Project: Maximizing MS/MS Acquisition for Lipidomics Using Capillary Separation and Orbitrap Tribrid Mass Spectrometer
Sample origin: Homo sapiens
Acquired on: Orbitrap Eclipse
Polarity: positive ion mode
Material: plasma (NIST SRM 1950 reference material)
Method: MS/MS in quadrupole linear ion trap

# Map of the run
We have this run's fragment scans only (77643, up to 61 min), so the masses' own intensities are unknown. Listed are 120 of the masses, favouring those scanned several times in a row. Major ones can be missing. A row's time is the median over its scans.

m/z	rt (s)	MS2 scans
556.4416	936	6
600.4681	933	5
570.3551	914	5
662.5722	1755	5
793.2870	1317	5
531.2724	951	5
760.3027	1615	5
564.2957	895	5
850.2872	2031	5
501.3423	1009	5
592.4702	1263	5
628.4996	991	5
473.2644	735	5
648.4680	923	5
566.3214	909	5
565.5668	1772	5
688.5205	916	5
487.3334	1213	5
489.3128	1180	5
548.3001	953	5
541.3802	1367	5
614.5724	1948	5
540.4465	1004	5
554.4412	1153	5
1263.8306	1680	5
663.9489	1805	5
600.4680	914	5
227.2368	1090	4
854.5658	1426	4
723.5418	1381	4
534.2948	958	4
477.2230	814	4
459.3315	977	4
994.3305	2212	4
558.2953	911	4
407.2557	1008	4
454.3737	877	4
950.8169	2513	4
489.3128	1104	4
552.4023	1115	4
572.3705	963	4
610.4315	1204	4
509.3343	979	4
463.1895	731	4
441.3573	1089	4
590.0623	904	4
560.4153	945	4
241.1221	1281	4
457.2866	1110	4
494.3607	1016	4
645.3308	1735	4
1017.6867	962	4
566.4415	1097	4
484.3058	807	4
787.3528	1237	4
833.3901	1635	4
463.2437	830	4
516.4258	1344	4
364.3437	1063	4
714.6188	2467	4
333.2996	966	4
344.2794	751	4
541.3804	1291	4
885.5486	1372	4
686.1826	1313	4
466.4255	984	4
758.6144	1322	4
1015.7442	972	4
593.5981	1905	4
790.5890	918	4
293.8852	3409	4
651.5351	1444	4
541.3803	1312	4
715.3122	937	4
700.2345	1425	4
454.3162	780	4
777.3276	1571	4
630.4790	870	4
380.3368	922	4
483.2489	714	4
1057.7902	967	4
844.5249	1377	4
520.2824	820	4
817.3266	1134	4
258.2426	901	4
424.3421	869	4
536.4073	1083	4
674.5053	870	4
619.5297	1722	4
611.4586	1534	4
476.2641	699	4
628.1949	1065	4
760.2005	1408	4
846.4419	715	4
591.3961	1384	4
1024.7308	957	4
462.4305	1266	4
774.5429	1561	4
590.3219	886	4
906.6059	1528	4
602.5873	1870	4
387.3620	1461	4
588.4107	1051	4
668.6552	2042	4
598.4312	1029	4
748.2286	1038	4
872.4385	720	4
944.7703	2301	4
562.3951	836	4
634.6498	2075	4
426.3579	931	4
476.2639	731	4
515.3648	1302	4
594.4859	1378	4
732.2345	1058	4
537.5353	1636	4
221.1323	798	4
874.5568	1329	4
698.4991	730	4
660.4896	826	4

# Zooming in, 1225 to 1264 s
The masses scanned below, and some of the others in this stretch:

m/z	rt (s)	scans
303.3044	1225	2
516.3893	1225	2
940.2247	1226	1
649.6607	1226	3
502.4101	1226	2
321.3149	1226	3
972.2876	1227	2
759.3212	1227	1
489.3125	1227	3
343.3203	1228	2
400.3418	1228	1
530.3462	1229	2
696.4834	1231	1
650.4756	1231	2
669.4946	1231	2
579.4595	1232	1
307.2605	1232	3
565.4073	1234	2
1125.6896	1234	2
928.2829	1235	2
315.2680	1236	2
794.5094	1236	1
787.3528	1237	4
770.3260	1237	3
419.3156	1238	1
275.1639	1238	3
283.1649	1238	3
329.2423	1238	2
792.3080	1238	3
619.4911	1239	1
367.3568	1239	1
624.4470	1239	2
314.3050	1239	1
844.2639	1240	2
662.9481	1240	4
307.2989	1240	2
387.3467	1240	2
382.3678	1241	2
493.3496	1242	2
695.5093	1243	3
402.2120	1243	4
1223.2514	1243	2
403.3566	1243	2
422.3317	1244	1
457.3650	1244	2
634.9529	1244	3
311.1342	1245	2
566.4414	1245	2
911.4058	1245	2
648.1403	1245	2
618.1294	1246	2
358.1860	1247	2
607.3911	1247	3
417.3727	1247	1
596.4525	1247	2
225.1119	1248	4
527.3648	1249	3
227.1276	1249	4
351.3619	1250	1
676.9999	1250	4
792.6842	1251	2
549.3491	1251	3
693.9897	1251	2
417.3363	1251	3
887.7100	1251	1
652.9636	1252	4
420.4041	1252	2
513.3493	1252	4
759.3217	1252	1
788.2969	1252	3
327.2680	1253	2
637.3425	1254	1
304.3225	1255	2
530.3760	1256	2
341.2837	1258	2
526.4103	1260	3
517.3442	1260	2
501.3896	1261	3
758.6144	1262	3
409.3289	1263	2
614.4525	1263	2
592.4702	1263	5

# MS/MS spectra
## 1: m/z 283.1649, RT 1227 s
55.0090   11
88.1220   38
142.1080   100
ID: Ion formula probably C14H23N2O4+. This scan alone may not settle the call. Much of the strong signal is not assigned to this ion.

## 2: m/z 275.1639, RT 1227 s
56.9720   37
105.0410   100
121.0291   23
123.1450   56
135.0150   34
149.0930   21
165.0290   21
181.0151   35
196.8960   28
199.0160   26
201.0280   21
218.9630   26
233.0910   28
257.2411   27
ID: Unassigned.

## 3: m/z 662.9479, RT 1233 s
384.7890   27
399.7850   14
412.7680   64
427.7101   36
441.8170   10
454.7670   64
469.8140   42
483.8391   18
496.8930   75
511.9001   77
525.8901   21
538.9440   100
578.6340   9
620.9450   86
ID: Reads as inorganic or metal-containing ion. (p = 0.65)

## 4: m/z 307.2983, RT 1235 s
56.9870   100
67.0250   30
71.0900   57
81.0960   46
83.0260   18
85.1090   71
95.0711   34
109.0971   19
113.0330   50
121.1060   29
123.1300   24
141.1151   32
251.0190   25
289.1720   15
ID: Unassigned.

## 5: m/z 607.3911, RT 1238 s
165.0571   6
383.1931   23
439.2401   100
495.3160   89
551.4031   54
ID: Likely formula C38H55O4P ([M+H]+, ion C38H56O4P+). This scan alone may not settle the call. (p = 0.79).
Structure candidates for C38H55O4P [M+H]+, most likely first: 0.11 CC(C)(C)c1ccc(OP(=O)(Oc2ccc(C(C)(C)C)cc2C(C)(C)C)Oc2ccc(C(C)(C)C)cc2C(C)(C)C)cc1 (in silico) | 0.03 (2-tert-butylphenyl) bis(2,4-ditert-butylphenyl) phosphate, CC(C)(C)c1ccc(OP(=O)(Oc2ccccc2C(C)(C)C)Oc2ccc(C(C)(C)C)cc2C(C)(C)C)c(C(C)(C)C)c1 | 0.86 none of these
Annotated peaks: 439.2401 C27H36O3P+ (loss of C11H20O)

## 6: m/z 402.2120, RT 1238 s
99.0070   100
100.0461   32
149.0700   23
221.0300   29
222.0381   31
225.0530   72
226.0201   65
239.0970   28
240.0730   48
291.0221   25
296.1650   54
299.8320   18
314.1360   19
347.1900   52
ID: Reads as siloxane background ion. This scan alone may not settle the call. (p = 0.93)

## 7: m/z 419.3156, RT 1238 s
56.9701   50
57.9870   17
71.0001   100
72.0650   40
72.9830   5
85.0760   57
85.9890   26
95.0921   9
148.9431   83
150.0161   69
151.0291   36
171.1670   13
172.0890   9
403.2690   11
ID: Composition C26H43O4+; not identified further. This scan alone may not settle the call. Much of the strong signal is not assigned to this ion.

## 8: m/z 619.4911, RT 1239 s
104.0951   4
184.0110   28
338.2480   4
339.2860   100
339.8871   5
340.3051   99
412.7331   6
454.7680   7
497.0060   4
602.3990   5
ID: Ion formula probably C36H68NaO6+. This scan alone may not settle the call. Much of the strong signal is not assigned to this ion.

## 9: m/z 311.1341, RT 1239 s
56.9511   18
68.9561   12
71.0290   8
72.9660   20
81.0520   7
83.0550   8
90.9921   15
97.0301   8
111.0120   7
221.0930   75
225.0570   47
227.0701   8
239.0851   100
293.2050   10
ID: Reads as siloxane background ion. This scan alone may not settle the call. (p = 0.93)

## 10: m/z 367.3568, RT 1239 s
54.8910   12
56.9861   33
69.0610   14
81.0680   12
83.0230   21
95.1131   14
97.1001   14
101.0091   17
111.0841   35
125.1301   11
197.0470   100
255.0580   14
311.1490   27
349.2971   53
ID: Ion formula probably C24H47O2+. Much of the strong signal is not assigned to this ion.

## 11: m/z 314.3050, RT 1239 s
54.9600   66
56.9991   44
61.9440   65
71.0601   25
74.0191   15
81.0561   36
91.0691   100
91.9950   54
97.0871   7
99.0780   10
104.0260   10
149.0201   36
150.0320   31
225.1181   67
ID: Ion formula probably C19H40NO2+. This scan alone may not settle the call. Much of the strong signal is not assigned to this ion.

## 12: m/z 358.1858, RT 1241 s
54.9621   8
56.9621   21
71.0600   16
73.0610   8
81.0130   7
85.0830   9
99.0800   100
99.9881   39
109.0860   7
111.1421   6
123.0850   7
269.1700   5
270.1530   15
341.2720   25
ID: Ion formula probably C17H28NO7+. (p = 0.57).
Annotated peaks: 99.0800 C6H11O+ | 270.1530 C10H24NO7+ (loss of C7H4)

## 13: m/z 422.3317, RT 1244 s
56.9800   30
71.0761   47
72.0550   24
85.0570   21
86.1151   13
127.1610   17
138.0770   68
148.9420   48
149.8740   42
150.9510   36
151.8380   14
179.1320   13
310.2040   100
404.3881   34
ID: Unassigned.

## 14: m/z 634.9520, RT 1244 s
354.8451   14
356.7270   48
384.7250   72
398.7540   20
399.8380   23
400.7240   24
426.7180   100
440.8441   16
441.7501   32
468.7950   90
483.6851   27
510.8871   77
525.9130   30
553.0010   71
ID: Reads as inorganic or metal-containing ion. (p = 0.65)

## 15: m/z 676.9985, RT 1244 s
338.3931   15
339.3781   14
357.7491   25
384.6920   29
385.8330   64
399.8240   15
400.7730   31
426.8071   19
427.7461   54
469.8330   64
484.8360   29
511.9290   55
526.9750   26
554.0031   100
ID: Reads as inorganic or metal-containing ion. (p = 0.65)

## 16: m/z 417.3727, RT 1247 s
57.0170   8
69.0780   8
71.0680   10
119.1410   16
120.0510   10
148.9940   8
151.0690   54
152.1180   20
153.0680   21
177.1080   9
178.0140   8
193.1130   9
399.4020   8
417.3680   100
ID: No confident match or formula.

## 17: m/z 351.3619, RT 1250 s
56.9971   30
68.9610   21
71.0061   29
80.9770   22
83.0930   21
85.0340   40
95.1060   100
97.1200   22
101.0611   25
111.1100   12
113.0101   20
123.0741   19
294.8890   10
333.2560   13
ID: Not annotated.

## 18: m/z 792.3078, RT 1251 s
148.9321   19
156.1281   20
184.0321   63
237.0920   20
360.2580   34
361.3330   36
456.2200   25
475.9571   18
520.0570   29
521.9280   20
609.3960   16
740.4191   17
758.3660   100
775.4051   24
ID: No annotation.

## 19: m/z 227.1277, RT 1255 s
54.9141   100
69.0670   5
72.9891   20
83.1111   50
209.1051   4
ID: Composition C12H19O4+; not identified further. This scan alone may not settle the call. Much of the strong signal is not assigned to this ion.

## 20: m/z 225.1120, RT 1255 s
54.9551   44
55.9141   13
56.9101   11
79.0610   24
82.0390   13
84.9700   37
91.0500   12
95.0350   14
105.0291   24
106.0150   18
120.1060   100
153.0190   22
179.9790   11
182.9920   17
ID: Composition C12H17O4+; not identified further. This scan alone may not settle the call. Much of the strong signal is not assigned to this ion.

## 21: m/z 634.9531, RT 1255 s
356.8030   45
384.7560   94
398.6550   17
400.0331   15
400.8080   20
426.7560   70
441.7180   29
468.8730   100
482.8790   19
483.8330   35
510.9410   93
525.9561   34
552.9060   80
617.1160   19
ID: Reads as inorganic or metal-containing ion. (p = 0.65)

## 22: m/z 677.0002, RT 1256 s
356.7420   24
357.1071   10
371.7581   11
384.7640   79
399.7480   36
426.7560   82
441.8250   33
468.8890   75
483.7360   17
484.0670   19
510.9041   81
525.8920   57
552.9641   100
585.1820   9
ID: Reads as inorganic or metal-containing ion. (p = 0.65)

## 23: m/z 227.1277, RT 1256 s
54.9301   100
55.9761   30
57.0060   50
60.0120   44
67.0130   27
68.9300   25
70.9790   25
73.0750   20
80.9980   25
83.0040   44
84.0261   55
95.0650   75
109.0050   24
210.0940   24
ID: Ion formula probably C12H19O4+. Much of the strong signal is not assigned to this ion.

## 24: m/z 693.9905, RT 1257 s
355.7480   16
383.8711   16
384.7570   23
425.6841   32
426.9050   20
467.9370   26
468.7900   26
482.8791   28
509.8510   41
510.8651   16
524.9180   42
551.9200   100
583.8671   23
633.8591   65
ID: Reads as inorganic or metal-containing ion. (p = 0.65)

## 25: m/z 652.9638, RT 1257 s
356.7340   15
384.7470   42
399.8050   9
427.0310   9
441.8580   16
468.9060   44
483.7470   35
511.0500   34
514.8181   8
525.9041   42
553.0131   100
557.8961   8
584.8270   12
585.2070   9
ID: Reads as inorganic or metal-containing ion. (p = 0.65)

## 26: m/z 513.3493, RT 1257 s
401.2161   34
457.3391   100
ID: Ion formula probably C32H50O3P+. This scan alone may not settle the call. Much of the strong signal is not assigned to this ion.

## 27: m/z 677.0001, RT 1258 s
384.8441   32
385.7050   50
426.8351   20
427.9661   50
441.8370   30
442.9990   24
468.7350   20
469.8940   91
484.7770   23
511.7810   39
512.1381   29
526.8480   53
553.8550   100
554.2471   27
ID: Reads as inorganic or metal-containing ion. (p = 0.65)

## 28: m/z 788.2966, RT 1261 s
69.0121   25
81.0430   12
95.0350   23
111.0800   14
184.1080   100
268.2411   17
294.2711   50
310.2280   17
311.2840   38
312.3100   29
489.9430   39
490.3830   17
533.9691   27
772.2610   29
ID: No annotation.

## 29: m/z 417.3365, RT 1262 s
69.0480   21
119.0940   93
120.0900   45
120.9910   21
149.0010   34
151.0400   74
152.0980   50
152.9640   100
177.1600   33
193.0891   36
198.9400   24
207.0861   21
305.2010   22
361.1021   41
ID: Ion formula probably C27H45O3+. Much of the strong signal is not assigned to this ion.

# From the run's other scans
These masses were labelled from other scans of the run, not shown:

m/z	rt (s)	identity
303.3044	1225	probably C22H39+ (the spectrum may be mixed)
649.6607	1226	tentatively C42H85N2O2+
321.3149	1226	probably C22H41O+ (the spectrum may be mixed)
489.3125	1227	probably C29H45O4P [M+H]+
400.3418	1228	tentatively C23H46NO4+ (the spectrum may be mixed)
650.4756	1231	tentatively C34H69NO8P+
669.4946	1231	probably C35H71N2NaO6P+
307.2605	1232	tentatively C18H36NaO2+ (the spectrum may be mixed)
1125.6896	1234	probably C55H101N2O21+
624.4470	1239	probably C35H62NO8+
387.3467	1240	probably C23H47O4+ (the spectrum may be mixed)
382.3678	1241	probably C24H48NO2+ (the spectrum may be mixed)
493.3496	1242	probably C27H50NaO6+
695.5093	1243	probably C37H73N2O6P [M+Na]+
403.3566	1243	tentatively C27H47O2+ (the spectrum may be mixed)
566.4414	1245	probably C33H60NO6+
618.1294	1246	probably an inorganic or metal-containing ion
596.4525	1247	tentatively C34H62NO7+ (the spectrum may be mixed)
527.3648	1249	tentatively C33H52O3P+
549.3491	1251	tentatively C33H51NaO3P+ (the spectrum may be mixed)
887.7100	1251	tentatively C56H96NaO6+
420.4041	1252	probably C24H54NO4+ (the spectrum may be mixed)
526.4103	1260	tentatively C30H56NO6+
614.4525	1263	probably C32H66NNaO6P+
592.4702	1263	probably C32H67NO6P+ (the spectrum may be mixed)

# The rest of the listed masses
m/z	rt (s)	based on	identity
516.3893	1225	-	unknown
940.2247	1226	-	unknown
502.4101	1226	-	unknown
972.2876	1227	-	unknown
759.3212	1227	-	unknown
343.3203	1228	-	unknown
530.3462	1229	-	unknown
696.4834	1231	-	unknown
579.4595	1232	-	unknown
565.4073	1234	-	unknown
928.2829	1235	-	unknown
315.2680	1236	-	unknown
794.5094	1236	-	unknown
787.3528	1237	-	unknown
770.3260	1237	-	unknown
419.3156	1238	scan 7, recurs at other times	probably C26H43O4+ (the spectrum may be mixed) (perhaps background, or a peak's tail)
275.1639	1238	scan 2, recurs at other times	unknown (perhaps background, or a peak's tail)
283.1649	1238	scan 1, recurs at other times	tentatively C14H23N2O4+ (the spectrum may be mixed) (perhaps background, or a peak's tail)
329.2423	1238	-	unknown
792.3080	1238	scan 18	unknown
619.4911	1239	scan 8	tentatively C36H68NaO6+ (the spectrum may be mixed)
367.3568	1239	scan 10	tentatively C24H47O2+ (the spectrum may be mixed)
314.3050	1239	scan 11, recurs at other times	tentatively C19H40NO2+ (the spectrum may be mixed) (perhaps background, or a peak's tail)
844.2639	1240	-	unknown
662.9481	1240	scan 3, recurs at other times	probably an inorganic or metal-containing ion (perhaps background, or a peak's tail)
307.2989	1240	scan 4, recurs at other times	unknown (perhaps background, or a peak's tail)
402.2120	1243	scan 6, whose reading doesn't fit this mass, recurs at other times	unknown (perhaps background, or a peak's tail)
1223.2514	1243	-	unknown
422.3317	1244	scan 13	unknown
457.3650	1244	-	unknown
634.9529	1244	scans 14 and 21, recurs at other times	probably an inorganic or metal-containing ion (perhaps background, or a peak's tail)
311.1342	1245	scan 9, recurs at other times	probably a siloxane background ion (perhaps background, or a peak's tail)
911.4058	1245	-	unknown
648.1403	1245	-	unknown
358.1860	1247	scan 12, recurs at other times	tentatively C17H28NO7+ (perhaps background, or a peak's tail)
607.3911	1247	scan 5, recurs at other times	probably C38H55O4P [M+H]+ (perhaps background, or a peak's tail)
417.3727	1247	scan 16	unknown
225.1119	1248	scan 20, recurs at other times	probably C12H17O4+ (the spectrum may be mixed) (perhaps background, or a peak's tail)
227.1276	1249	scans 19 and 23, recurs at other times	probably C12H19O4+ (the spectrum may be mixed) (perhaps background, or a peak's tail)
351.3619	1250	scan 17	unknown
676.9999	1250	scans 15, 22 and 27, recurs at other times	probably an inorganic or metal-containing ion (perhaps background, or a peak's tail)
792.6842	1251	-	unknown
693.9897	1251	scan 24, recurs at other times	probably an inorganic or metal-containing ion (perhaps background, or a peak's tail)
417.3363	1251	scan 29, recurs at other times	tentatively C27H45O3+ (the spectrum may be mixed) (perhaps background, or a peak's tail)
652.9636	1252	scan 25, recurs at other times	probably an inorganic or metal-containing ion (perhaps background, or a peak's tail)
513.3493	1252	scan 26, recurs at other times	tentatively C32H50O3P+ (the spectrum may be mixed) (perhaps background, or a peak's tail)
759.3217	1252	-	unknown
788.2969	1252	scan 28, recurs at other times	unknown (perhaps background, or a peak's tail)
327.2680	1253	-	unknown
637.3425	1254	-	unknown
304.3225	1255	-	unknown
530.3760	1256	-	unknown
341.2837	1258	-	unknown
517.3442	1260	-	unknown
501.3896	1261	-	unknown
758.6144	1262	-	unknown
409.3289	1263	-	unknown